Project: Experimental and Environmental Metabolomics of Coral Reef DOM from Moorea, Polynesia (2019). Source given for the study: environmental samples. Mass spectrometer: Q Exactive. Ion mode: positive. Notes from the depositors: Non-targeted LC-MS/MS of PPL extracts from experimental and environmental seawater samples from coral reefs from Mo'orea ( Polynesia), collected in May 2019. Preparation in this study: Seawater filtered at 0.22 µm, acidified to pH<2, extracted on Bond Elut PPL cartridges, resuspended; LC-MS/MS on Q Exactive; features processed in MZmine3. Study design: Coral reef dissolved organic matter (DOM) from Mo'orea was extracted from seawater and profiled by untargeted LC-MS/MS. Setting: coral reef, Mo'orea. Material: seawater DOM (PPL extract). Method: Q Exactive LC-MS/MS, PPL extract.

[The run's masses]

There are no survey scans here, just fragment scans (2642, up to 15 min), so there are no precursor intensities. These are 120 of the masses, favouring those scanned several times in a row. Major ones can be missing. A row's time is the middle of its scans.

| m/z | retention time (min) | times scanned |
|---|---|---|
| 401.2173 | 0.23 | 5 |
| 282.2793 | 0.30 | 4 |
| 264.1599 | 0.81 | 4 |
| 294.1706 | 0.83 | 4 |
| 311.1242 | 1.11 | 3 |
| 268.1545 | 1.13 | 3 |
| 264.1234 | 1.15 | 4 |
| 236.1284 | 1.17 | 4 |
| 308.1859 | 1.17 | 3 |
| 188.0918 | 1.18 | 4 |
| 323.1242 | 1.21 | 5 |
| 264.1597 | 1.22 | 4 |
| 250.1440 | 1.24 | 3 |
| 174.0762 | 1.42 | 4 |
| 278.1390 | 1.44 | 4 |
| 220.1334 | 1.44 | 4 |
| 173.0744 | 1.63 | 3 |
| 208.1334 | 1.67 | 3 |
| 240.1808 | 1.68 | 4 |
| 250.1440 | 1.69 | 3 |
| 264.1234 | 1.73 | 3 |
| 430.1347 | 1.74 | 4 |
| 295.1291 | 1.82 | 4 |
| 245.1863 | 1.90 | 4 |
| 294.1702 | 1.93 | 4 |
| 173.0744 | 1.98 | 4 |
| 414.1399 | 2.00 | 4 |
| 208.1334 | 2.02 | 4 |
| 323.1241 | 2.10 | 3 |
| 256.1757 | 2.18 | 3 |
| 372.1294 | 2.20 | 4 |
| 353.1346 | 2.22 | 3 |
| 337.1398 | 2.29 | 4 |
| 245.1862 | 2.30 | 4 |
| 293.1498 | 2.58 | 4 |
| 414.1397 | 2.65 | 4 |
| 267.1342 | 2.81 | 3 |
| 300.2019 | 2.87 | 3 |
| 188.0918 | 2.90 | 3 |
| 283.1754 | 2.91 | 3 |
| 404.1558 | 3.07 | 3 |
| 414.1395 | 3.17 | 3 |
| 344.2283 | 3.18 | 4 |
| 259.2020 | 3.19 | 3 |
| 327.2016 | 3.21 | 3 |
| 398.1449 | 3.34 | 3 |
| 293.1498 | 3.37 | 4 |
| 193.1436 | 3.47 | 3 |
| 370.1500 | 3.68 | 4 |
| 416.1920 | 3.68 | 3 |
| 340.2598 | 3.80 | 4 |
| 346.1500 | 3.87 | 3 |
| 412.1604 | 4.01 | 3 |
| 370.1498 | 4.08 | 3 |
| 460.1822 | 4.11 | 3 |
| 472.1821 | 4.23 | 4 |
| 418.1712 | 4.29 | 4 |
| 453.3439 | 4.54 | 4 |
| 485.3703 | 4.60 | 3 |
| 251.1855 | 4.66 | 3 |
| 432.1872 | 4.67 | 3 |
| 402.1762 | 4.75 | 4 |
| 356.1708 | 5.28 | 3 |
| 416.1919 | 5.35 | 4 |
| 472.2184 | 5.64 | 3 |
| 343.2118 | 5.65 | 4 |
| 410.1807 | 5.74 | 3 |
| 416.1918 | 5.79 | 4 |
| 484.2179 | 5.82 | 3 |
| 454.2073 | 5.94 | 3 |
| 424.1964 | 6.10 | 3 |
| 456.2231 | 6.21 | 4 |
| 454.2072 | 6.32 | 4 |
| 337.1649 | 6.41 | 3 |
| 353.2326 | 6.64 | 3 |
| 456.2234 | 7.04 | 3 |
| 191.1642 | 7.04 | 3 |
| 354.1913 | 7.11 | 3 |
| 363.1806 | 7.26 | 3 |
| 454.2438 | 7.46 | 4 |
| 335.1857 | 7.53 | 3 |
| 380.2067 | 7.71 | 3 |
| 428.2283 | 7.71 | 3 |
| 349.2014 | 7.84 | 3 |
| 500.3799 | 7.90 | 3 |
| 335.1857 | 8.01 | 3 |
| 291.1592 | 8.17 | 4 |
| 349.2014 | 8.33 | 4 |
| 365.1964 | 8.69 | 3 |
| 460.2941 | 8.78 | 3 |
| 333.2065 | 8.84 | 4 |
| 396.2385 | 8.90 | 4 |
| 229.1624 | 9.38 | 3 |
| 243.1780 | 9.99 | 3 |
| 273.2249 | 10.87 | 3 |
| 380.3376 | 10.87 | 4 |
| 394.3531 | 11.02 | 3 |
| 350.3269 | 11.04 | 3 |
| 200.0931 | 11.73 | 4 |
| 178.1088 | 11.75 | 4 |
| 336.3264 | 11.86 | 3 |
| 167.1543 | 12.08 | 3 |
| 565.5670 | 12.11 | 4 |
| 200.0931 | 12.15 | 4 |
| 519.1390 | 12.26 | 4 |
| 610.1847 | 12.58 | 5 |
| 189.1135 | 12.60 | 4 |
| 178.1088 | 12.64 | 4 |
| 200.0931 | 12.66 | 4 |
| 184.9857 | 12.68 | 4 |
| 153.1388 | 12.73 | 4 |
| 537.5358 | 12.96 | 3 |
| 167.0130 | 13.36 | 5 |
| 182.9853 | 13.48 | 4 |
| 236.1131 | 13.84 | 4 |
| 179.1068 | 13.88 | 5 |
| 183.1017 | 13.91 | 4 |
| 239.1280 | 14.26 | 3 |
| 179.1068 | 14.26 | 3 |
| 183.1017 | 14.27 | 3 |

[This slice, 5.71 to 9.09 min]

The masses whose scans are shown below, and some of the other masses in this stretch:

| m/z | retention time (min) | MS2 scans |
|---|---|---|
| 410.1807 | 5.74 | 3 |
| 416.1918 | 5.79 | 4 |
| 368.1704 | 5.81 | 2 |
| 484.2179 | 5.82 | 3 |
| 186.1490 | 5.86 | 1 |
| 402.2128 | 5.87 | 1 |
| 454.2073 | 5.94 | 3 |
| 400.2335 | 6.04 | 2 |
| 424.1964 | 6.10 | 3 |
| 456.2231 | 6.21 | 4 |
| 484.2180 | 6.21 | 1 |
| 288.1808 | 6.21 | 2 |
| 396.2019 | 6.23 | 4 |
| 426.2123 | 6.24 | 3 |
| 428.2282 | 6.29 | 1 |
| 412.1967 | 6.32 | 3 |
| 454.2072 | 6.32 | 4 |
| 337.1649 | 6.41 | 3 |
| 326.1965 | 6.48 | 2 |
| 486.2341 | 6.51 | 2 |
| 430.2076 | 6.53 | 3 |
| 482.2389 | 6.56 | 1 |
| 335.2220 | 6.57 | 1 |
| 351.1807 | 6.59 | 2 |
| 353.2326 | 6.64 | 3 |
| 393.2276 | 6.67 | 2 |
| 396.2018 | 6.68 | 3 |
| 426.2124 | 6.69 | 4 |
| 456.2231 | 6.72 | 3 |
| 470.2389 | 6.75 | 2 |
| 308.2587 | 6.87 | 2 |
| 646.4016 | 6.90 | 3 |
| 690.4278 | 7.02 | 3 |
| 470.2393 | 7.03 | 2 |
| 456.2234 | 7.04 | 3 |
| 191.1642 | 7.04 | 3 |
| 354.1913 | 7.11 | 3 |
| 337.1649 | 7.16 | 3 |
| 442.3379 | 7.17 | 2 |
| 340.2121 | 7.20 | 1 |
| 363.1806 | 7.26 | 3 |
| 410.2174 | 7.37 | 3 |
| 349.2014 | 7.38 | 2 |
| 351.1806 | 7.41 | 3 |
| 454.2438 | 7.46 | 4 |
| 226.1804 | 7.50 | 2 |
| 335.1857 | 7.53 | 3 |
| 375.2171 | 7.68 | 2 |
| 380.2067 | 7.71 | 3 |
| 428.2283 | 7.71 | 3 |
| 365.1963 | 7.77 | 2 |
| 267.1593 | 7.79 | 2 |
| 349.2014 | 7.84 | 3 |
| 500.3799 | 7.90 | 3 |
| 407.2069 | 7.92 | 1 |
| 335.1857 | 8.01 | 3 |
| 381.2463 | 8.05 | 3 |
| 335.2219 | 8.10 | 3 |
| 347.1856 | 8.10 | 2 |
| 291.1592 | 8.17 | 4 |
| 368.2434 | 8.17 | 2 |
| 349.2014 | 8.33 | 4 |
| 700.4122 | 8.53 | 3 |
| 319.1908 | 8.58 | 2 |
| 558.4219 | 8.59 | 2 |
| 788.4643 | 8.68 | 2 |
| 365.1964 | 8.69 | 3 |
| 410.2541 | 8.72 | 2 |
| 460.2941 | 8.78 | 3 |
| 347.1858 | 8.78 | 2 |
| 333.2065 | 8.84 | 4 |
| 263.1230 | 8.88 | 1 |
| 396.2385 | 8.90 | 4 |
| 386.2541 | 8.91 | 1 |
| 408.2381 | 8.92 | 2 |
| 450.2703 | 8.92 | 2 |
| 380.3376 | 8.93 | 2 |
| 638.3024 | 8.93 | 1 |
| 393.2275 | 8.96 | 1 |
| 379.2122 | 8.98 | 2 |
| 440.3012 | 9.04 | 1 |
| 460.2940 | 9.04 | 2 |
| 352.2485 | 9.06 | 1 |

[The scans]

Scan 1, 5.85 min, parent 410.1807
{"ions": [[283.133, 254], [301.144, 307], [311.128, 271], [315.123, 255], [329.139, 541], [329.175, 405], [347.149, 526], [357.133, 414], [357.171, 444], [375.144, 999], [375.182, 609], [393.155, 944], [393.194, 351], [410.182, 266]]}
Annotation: Likely formula C20H24O8 ([M+NH4]+, ion C20H28NO8+).
Peak formulas, by exact mass: 283.133 = C18H19O3+; 301.144 = C18H21O4+ (C2H7NO4 lost); 311.128 = C19H19O4+; 315.123 = C18H19O5+; 329.139 = C19H21O5+; 347.149 = C19H23O6+ (CH5NO2 lost); 357.133 = C20H21O6+ (2 H2O + NH3 lost); 375.144 = C20H23O7+ (H2O + NH3 lost); 393.155 = C20H25O8+ (NH3 lost); 410.182 = precursor

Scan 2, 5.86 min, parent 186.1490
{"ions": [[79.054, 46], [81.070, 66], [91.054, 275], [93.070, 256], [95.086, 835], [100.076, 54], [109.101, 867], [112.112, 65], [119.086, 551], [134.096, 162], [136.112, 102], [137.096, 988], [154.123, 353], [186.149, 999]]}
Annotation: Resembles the [M+H]+ spectrum of gabapentin (NCC1(CC(=O)O)CCCCC1, m/z 172.1332); the precursor differs by +CH2. So [M+H]+ of C10H19NO2. The link is tentative.
Peak formulas, by exact mass: 79.054 = C6H7+; 81.070 = C6H9+ (C4H11NO2 lost); 91.054 = C7H7+; 93.070 = C7H9+; 95.086 = C7H11+ (C3H9NO2 lost); 109.101 = C8H13+ (C2H7NO2 lost); 112.112 = C7H14N+ (C3H6O2 lost); 119.086 = C9H11+; 136.112 = C9H14N+; 137.096 = C9H13O+; 154.123 = C9H16NO+ (CH4O lost); 186.149 = precursor

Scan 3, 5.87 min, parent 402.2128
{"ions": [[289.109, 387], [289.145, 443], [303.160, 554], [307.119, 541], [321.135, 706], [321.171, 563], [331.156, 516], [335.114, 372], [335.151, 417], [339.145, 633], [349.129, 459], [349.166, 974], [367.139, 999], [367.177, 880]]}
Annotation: Likely formula C19H28O8 ([M+NH4]+, ion C19H32NO8+).
Peak formulas, by exact mass: 289.145 = C17H21O4+; 303.160 = C18H23O4+; 307.119 = C16H19O6+; 321.135 = C17H21O6+; 321.171 = C18H25O5+; 331.156 = C19H23O5+; 339.145 = C17H23O7+; 349.166 = C19H25O6+ (2 H2O + NH3 lost)

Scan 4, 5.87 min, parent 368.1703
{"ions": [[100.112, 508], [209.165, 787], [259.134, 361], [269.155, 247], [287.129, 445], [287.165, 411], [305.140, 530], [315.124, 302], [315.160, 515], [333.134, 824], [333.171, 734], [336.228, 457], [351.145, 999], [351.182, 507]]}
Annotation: The ion is C18H26NO7+.
Peak formulas, by exact mass: 259.134 = C16H19O3+ (C2H7NO4 lost); 287.129 = C17H19O4+; 315.124 = C18H19O5+ (2 H2O + NH3 lost); 333.134 = C18H21O6+ (H2O + NH3 lost); 351.145 = C18H23O7+ (NH3 lost)

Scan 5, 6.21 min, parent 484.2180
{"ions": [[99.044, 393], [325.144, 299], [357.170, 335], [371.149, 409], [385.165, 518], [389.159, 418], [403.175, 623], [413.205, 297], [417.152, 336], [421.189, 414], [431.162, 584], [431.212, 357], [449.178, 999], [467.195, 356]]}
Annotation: The ion is C23H34NO10+.
Peak formulas, by exact mass: 99.044 = C5H7O2+; 325.144 = C20H21O4+; 357.170 = C21H25O5+; 371.149 = C21H23O6+; 385.165 = C22H25O6+; 389.159 = C21H25O7+; 403.175 = C22H27O7+; 413.205 = C20H31NO8+•

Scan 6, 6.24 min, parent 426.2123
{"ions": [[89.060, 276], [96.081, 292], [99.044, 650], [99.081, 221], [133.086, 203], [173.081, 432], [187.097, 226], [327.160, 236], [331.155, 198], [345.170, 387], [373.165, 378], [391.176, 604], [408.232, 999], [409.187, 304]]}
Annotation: The ion is C21H32NO8+.
Peak formulas, by exact mass: 89.060 = C4H9O2+; 99.044 = C5H7O2+; 99.081 = C6H11O+; 133.086 = C6H13O3+; 173.081 = C8H13O4+; 187.097 = C9H15O4+; 327.160 = C20H23O4+; 331.155 = C19H23O5+; 345.170 = C20H25O5+; 373.165 = C21H25O6+ (2 H2O + NH3 lost); 391.176 = C21H27O7+ (H2O + NH3 lost); 409.187 = C21H29O8+ (NH3 lost)

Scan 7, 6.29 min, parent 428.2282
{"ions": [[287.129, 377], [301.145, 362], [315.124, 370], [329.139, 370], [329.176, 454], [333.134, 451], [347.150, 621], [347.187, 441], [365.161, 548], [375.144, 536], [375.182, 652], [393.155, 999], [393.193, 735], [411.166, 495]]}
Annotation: Likely formula C21H30O8 ([M+NH4]+, ion C21H34NO8+).
Peak formulas, by exact mass: 301.145 = C18H21O4+; 315.124 = C18H19O5+; 329.139 = C19H21O5+; 329.176 = C20H25O4+; 333.134 = C18H21O6+; 347.150 = C19H23O6+; 365.161 = C19H25O7+

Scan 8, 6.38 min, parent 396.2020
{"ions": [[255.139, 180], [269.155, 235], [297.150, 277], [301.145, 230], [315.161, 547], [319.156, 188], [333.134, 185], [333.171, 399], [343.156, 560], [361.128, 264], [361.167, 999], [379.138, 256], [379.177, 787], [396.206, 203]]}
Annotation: Likely formula C20H26O7 ([M+NH4]+, ion C20H30NO7+).

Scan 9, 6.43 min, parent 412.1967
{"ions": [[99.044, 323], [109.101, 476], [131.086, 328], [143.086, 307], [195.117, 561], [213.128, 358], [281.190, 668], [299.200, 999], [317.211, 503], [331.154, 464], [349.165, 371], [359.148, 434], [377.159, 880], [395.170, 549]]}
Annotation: Likely formula C20H26O8 ([M+NH4]+, ion C20H30NO8+).
Peak formulas, by exact mass: 99.044 = C5H7O2+; 109.101 = C8H13+; 131.086 = C10H11+; 143.086 = C11H11+; 195.117 = C15H15+; 213.128 = C15H17O+ (C5H13NO7 lost); 331.154 = C19H23O5+; 349.165 = C19H25O6+ (CH5NO2 lost); 359.148 = C20H23O6+ (2 H2O + NH3 lost); 377.159 = C20H25O7+ (H2O + NH3 lost); 395.170 = C20H27O8+ (NH3 lost)

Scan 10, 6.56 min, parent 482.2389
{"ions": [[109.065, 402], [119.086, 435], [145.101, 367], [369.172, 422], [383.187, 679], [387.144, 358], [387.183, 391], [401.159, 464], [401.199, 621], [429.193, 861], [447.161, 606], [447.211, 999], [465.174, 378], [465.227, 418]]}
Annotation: The ion is C24H36NO9+.
Peak formulas, by exact mass: 109.065 = C7H9O+; 119.086 = C9H11+; 145.101 = C11H13+; 383.187 = C23H27O5+; 387.144 = C21H23O7+; 401.159 = C22H25O7+

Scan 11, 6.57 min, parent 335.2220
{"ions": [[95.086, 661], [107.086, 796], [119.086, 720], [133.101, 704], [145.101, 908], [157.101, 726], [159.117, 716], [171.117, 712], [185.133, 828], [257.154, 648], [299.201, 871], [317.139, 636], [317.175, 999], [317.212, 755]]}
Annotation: Likely formula C20H30O4 ([M+H]+, ion C20H31O4+).
Peak formulas, by exact mass: 95.086 = C7H11+; 107.086 = C8H11+; 119.086 = C9H11+; 133.101 = C10H13+; 145.101 = C11H13+ (C9H18O4 lost); 157.101 = C12H13+ (C8H18O4 lost); 159.117 = C12H15+ (C8H16O4 lost); 171.117 = C13H15+ (C7H16O4 lost); 185.133 = C14H17+ (C6H14O4 lost); 257.154 = C17H21O2+; 299.201 = C20H27O2+ (2 H2O lost); 317.212 = C20H29O3+ (H2O lost)

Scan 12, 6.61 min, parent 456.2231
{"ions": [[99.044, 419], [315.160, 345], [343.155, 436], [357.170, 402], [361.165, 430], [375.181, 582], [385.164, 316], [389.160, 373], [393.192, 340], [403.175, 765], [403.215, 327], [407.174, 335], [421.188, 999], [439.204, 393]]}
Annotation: Likely formula C22H30O9 ([M+NH4]+, ion C22H34NO9+).
Peak formulas, by exact mass: 99.044 = C5H7O2+; 315.160 = C19H23O4+; 343.155 = C20H23O5+; 357.170 = C21H25O5+; 361.165 = C20H25O6+; 375.181 = C21H27O6+; 385.164 = C22H25O6+; 389.160 = C21H25O7+; 393.192 = C21H29O7+ (CH5NO2 lost); 403.175 = C22H27O7+ (2 H2O + NH3 lost)

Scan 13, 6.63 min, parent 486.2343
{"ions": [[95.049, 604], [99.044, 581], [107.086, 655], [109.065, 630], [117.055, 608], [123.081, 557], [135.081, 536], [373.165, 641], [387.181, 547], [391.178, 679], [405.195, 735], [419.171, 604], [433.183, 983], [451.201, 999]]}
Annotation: Likely formula C23H32O10 ([M+NH4]+, ion C23H36NO10+).
Peak formulas, by exact mass: 95.049 = C6H7O+; 99.044 = C5H7O2+; 107.086 = C8H11+; 109.065 = C7H9O+; 117.055 = C5H9O3+; 123.081 = C8H11O+; 135.081 = C9H11O+; 373.165 = C21H25O6+; 387.181 = C22H27O6+; 419.171 = C22H27O8+

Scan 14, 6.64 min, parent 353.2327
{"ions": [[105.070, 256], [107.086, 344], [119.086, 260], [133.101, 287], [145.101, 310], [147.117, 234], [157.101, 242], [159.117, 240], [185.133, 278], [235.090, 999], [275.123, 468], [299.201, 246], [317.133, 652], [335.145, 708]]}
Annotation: Likely formula C20H32O5 ([M+H]+, ion C20H33O5+).
Peak formulas, by exact mass: 105.070 = C8H9+; 107.086 = C8H11+; 119.086 = C9H11+; 133.101 = C10H13+; 145.101 = C11H13+; 147.117 = C11H15+; 157.101 = C12H13+; 159.117 = C12H15+ (C8H18O5 lost); 185.133 = C14H17+; 299.201 = C20H27O2+ (3 H2O lost)

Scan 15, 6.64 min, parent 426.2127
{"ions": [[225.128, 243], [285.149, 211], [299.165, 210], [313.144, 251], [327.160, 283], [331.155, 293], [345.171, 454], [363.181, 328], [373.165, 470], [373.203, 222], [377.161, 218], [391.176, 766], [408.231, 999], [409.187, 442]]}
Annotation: Likely formula C21H28O8 ([M+NH4]+, ion C21H32NO8+).
Peak formulas, by exact mass: 225.128 = C16H17O+; 285.149 = C18H21O3+; 299.165 = C19H23O3+; 313.144 = C19H21O4+; 327.160 = C20H23O4+; 331.155 = C19H23O5+; 345.171 = C20H25O5+; 363.181 = C20H27O6+ (CH5NO2 lost); 373.165 = C21H25O6+ (2 H2O + NH3 lost); 377.161 = C20H25O7+; 391.176 = C21H27O7+ (H2O + NH3 lost); 409.187 = C21H29O8+ (NH3 lost)

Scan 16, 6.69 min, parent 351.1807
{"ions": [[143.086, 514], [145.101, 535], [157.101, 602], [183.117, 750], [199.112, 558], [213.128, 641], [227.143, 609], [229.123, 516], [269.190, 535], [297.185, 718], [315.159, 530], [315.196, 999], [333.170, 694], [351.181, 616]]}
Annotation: Likely formula C19H26O6 ([M+H]+, ion C19H27O6+).
Peak formulas, by exact mass: 143.086 = C11H11+; 145.101 = C11H13+; 157.101 = C12H13+ (C7H14O6 lost); 183.117 = C14H15+ (C5H12O6 lost); 199.112 = C14H15O+ (C5H12O5 lost); 213.128 = C15H17O+ (C4H10O5 lost); 227.143 = C16H19O+ (C3H8O5 lost); 229.123 = C15H17O2+ (C4H10O4 lost); 315.159 = C19H23O4+ (2 H2O lost); 333.170 = C19H25O5+ (H2O lost); 351.181 = precursor

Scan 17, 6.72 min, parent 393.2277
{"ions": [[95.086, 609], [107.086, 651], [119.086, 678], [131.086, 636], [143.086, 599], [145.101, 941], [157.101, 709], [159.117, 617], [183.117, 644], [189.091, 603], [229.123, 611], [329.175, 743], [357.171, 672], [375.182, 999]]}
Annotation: Likely formula C22H32O6 ([M+H]+, ion C22H33O6+).
Peak formulas, by exact mass: 95.086 = C7H11+; 107.086 = C8H11+; 119.086 = C9H11+; 131.086 = C10H11+; 143.086 = C11H11+; 145.101 = C11H13+; 157.101 = C12H13+; 159.117 = C12H15+; 183.117 = C14H15+; 189.091 = C12H13O2+; 229.123 = C15H17O2+ (C7H16O4 lost); 329.175 = C20H25O4+

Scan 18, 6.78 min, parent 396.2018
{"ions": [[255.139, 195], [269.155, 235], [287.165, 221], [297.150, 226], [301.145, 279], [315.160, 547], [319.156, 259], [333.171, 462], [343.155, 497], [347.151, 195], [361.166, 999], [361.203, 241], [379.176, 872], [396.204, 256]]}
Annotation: Likely formula C20H26O7 ([M+NH4]+, ion C20H30NO7+).
Peak formulas, by exact mass: 255.139 = C17H19O2+; 269.155 = C18H21O2+; 287.165 = C18H23O3+ (C2H7NO4 lost); 315.160 = C19H23O4+; 343.155 = C20H23O5+ (2 H2O + NH3 lost); 379.176 = C20H27O7+ (NH3 lost); 396.204 = precursor

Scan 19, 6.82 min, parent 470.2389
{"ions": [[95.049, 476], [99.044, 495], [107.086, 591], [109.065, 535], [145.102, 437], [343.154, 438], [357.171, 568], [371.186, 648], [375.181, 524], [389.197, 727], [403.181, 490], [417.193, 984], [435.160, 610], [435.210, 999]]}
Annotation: Likely formula C23H32O9 ([M+NH4]+, ion C23H36NO9+).
Peak formulas, by exact mass: 95.049 = C6H7O+; 99.044 = C5H7O2+; 107.086 = C8H11+; 109.065 = C7H9O+; 145.102 = C11H13+; 343.154 = C20H23O5+; 357.171 = C21H25O5+; 371.186 = C22H27O5+; 375.181 = C21H27O6+; 389.197 = C22H29O6+

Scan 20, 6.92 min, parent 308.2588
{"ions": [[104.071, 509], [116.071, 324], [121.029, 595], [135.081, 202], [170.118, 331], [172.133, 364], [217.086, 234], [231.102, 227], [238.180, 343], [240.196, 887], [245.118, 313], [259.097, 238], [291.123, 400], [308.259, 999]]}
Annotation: Best ion formula, uncertain: C19H34NO2+.
Peak formulas, by exact mass: 104.071 = C4H10NO2+; 116.071 = C5H10NO2+ (C14H24 lost); 121.029 = C7H5O2+; 135.081 = C9H11O+ (C10H23NO lost); 170.118 = C9H16NO2+ (C10H18 lost); 172.133 = C9H18NO2+ (C10H16 lost); 238.180 = C14H24NO2+ (C5H10 lost); 240.196 = C14H26NO2+ (C5H8 lost); 308.259 = precursor

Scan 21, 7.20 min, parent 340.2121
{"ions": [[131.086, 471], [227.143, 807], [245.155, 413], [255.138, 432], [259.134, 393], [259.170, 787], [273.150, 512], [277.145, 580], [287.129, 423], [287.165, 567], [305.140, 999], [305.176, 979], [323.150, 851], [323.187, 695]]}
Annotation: Precursor loses H2O + NH3 to 305.176. Fragments with one fitting formula: 131.086 C10H11+. No confident formula. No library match.

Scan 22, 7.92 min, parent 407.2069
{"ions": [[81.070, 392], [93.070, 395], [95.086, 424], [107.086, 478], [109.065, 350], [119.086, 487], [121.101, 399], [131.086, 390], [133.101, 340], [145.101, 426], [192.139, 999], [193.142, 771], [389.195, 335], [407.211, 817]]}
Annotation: Fragments with one fitting formula: 145.101 C11H13+, 133.101 C10H13+, 131.086 C10H11+, 121.101 C9H13+, 119.086 C9H11+, 109.065 C7H9O+, 107.086 C8H11+, 95.086 C7H11+, 93.070 C7H9+, 81.070 C6H9+. No confident formula. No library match.

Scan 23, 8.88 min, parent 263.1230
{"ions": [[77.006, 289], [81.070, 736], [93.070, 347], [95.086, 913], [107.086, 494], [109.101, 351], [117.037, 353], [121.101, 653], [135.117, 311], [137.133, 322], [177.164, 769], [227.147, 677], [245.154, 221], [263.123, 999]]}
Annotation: Best ion formula, uncertain: C13H24ClOS+.
Peak formulas, by exact mass: 77.006 = C2H5OS+ (C11H19Cl lost); 81.070 = C6H9+ (C7H15ClOS lost); 93.070 = C7H9+; 95.086 = C7H11+ (C6H13ClOS lost); 107.086 = C8H11+; 109.101 = C8H13+ (C5H11ClOS lost); 117.037 = C5H9OS+ (C8H15Cl lost); 121.101 = C9H13+; 135.117 = C10H15+; 137.133 = C10H17+ (C3H7ClOS lost); 177.164 = C13H21+; 227.147 = C13H23OS+ (HCl lost); 263.123 = precursor

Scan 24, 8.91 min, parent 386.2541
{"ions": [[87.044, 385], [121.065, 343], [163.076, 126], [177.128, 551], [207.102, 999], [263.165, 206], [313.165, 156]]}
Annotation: Likely Cc1cc(CCC(=O)OCCOCCOCCO)cc(C(C)(C)C)c1O (C20H32O6, [M+NH4]+).
Peak formulas, by exact mass: 87.044 = C4H7O2+; 121.065 = C8H9O+; 163.076 = C10H11O2+; 177.128 = C12H17O+ (piece *Cc1cc(C)c(O)c(C(C)(C)C)c1); 207.102 = C12H15O3+; 313.165 = C16H25O6+ (piece *c1cc(CCC(=O)OCCOCCOCCO)cc(C)c1O)
Ranked candidates for C20H32O6 [M+NH4]+: Cc1cc(CCC(=O)OCCOCCOCCO)cc(C(C)(C)C)c1O 0.79; none of these 0.21

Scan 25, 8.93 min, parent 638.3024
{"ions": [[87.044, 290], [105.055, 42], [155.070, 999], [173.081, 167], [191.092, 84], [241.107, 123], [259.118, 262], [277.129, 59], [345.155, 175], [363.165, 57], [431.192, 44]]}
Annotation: Likely CC(O)CC(=O)OC(C)CC(=O)OC(C)CC(=O)OC(C)CC(=O)OC(C)CC(=O)OC(C)CC(=O)OC(C)CC(=O)O (C28H44O15, [M+NH4]+).
Peak formulas, by exact mass: 87.044 = C4H7O2+; 105.055 = C4H9O3+; 155.070 = C8H11O3+; 173.081 = C8H13O4+; 191.092 = C8H15O5+; 241.107 = C12H17O5+; 259.118 = C12H19O6+; 277.129 = C12H21O7+; 345.155 = C16H25O8+; 363.165 = C16H27O9+; 431.192 = C20H31O10+
Ranked candidates for C28H44O15 [M+NH4]+: CC(O)CC(=O)OC(C)CC(=O)OC(C)CC(=O)OC(C)CC(=O)OC(C)CC(=O)OC(C)CC(=O)OC(C)CC(=O)O 0.75; none of these 0.25

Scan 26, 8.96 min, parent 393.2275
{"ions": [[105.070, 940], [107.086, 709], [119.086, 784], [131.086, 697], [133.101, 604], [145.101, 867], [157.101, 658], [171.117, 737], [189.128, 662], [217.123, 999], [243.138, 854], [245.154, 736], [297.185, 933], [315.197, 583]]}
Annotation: Likely formula C22H32O6 ([M+H]+, ion C22H33O6+).
Peak formulas, by exact mass: 105.070 = C8H9+; 107.086 = C8H11+; 119.086 = C9H11+; 131.086 = C10H11+; 133.101 = C10H13+; 145.101 = C11H13+; 157.101 = C12H13+; 171.117 = C13H15+; 189.128 = C13H17O+; 217.123 = C14H17O2+ (C8H16O4 lost); 243.138 = C16H19O2+ (C6H14O4 lost); 245.154 = C16H21O2+ (C6H12O4 lost); 297.185 = C20H25O2+

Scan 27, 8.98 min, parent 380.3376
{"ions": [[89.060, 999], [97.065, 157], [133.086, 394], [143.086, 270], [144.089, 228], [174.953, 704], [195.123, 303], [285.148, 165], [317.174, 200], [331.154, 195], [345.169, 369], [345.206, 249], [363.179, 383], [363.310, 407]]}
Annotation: [M+NH4]+ of C20H42O5; probably 3,6,9,12-Tetraoxatetracosan-1-ol, CCCCCCCCCCCCOCCOCCOCCOCCO or a near isomer.

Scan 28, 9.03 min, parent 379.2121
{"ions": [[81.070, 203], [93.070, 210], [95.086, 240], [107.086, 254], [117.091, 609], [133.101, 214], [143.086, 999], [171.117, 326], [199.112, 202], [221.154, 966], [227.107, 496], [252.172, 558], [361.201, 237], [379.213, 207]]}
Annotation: The ion is C21H31O6+. Likely class: Prenol lipids. This scan alone may not settle the call.
Peak formulas, by exact mass: 81.070 = C6H9+; 93.070 = C7H9+; 95.086 = C7H11+; 107.086 = C8H11+; 117.091 = C6H13O2+; 133.101 = C10H13+; 143.086 = C11H11+; 171.117 = C13H15+; 199.112 = C14H15O+ (C7H16O5 lost); 221.154 = C14H21O2+ (C7H10O4 lost); 252.172 = C15H24O3+•; 361.201 = C21H29O5+ (H2O lost); 379.213 = precursor

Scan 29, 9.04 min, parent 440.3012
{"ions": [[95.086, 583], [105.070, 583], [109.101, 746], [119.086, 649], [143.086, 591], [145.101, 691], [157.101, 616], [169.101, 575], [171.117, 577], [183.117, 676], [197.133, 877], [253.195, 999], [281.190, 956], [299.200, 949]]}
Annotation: Likely formula C24H38O6 ([M+NH4]+, ion C24H42NO6+).
Peak formulas, by exact mass: 95.086 = C7H11+; 105.070 = C8H9+; 109.101 = C8H13+; 119.086 = C9H11+; 143.086 = C11H11+; 145.101 = C11H13+; 157.101 = C12H13+; 169.101 = C13H13+; 171.117 = C13H15+; 183.117 = C14H15+; 197.133 = C15H17+

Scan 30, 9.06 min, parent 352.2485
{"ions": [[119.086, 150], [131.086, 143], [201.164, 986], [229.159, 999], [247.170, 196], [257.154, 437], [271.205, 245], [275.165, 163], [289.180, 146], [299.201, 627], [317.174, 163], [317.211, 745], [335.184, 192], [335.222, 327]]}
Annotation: Likely formula C20H30O4 ([M+NH4]+, ion C20H34NO4+).
Peak formulas, by exact mass: 119.086 = C9H11+; 131.086 = C10H11+; 201.164 = C15H21+ (C5H13NO4 lost); 247.170 = C16H23O2+ (C4H11NO2 lost); 257.154 = C17H21O2+; 271.205 = C19H27O+; 275.165 = C17H23O3+; 289.180 = C18H25O3+; 299.201 = C20H27O2+ (2 H2O + NH3 lost); 317.211 = C20H29O3+ (H2O + NH3 lost); 335.222 = C20H31O4+ (NH3 lost)

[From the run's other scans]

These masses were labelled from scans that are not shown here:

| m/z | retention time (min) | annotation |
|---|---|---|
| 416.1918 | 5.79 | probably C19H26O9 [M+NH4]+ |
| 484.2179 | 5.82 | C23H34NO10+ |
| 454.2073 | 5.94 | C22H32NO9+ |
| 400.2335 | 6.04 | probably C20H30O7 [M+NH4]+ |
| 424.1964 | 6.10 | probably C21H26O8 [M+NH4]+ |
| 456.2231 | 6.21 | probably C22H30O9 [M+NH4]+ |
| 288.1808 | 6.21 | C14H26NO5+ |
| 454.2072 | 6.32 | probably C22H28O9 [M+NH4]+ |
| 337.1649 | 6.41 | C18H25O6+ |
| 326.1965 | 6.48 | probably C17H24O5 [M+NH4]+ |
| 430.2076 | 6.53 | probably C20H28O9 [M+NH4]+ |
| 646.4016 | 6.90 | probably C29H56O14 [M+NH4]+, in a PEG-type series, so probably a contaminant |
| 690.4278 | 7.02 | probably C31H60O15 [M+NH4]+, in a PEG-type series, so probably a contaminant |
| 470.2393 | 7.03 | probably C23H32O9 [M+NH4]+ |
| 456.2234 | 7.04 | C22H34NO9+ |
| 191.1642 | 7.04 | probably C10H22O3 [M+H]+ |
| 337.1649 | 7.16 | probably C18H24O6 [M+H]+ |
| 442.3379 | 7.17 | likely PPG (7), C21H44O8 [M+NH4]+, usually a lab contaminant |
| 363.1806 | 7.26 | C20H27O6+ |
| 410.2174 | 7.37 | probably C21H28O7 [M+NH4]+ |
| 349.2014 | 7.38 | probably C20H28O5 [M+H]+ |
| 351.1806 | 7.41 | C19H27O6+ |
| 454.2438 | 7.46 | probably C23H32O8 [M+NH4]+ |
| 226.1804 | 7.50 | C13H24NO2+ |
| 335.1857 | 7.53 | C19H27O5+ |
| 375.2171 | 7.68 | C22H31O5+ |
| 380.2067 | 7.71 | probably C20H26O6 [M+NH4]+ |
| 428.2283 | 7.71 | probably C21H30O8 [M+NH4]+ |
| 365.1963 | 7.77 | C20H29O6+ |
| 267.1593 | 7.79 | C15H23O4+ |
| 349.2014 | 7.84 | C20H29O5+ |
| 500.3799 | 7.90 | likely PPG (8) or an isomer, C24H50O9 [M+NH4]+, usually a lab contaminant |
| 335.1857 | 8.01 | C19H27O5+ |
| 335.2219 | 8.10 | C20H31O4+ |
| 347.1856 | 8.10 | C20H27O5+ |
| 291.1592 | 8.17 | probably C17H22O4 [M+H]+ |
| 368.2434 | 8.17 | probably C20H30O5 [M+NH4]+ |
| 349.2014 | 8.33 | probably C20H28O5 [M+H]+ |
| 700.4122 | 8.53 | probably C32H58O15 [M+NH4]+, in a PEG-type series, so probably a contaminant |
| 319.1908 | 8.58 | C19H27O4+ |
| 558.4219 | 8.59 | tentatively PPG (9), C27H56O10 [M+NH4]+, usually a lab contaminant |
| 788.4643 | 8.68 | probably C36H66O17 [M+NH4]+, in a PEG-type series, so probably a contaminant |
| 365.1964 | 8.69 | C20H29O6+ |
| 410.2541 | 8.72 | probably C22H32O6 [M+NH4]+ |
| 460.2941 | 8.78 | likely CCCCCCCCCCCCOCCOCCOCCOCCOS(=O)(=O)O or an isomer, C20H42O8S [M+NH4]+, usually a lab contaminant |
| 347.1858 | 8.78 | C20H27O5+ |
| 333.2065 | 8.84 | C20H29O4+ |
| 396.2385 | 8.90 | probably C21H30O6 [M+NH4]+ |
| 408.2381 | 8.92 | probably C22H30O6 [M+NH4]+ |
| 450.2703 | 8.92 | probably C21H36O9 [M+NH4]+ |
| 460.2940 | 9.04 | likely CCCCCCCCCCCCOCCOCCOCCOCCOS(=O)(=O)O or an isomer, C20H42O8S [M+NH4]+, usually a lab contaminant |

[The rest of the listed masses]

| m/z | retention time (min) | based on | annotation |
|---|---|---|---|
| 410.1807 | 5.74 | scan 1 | probably C20H24O8 [M+NH4]+ |
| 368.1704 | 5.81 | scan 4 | C18H26NO7+ |
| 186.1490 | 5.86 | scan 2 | probably C10H19NO2 [M+H]+ |
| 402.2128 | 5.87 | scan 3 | probably C19H28O8 [M+NH4]+ |
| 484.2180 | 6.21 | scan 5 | C23H34NO10+ |
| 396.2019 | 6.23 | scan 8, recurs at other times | probably C20H26O7 [M+NH4]+ (perhaps background, or a peak's tail) |
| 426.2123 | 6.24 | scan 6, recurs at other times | C21H32NO8+ (perhaps background, or a peak's tail) |
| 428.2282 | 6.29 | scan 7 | probably C21H30O8 [M+NH4]+ |
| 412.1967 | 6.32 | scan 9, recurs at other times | probably C20H26O8 [M+NH4]+ (perhaps background, or a peak's tail) |
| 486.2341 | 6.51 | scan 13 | probably C23H32O10 [M+NH4]+ |
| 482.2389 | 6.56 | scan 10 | C24H36NO9+ |
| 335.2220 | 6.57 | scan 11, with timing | probably [M+H-H2O]+ of the molecule that gives 353.2326 (C20H32O5) |
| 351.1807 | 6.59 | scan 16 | probably C19H26O6 [M+H]+ |
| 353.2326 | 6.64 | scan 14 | probably C20H32O5 [M+H]+ |
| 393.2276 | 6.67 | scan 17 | probably C22H32O6 [M+H]+ |
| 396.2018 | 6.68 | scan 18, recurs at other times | probably C20H26O7 [M+NH4]+ (perhaps background, or a peak's tail) |
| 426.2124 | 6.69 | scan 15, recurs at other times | probably C21H28O8 [M+NH4]+ (perhaps background, or a peak's tail) |
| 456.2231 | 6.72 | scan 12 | probably C22H30O9 [M+NH4]+ |
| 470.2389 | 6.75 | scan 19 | probably C23H32O9 [M+NH4]+ |
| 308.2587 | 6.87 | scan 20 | tentatively C19H34NO2+ |
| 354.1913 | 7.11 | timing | probably [M+NH4]+ of the molecule that gives 337.1649 (C18H24O6) |
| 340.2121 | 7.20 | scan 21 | unknown |
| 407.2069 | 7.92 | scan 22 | unknown |
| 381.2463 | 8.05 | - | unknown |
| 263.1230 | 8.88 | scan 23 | tentatively C13H24ClOS+ |
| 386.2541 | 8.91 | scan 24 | likely Cc1cc(CCC(=O)OCCOCCOCCO)cc(C(C)(C)C)c1O, C20H32O6 [M+NH4]+, usually a lab contaminant |
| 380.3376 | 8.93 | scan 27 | likely 3,6,9,12-Tetraoxatetracosan-1-ol or an isomer, C20H42O5 [M+NH4]+, usually a lab contaminant |
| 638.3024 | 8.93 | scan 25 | likely CC(O)CC(=O)OC(C)CC(=O)OC(C)CC(=O)OC(C)CC(=O)OC(C)CC(=O)OC(C)CC(=O)OC(C)CC(=O)O, C28H44O15 [M+NH4]+, usually a lab contaminant |
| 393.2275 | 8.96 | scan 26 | probably C22H32O6 [M+H]+ |
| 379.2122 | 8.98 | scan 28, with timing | probably [M+H]+ of the molecule that gives 396.2385 (C21H30O6) |
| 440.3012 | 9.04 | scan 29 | probably C24H38O6 [M+NH4]+ |
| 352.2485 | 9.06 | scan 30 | probably C20H30O4 [M+NH4]+ |

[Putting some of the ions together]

- At 6.64 min, 2 masses probably come from one molecule, C20H32O5: 353.2326 [M+H]+ and 335.2220 [M+H-H2O]+.
- At 7.16 min, 2 masses probably come from one molecule, C18H24O6: 337.1649 [M+H]+ and 354.1913 [M+NH4]+.
- At 8.90 min, 2 masses probably come from one molecule, C21H30O6: 396.2385 [M+NH4]+ and 379.2122 [M+H]+.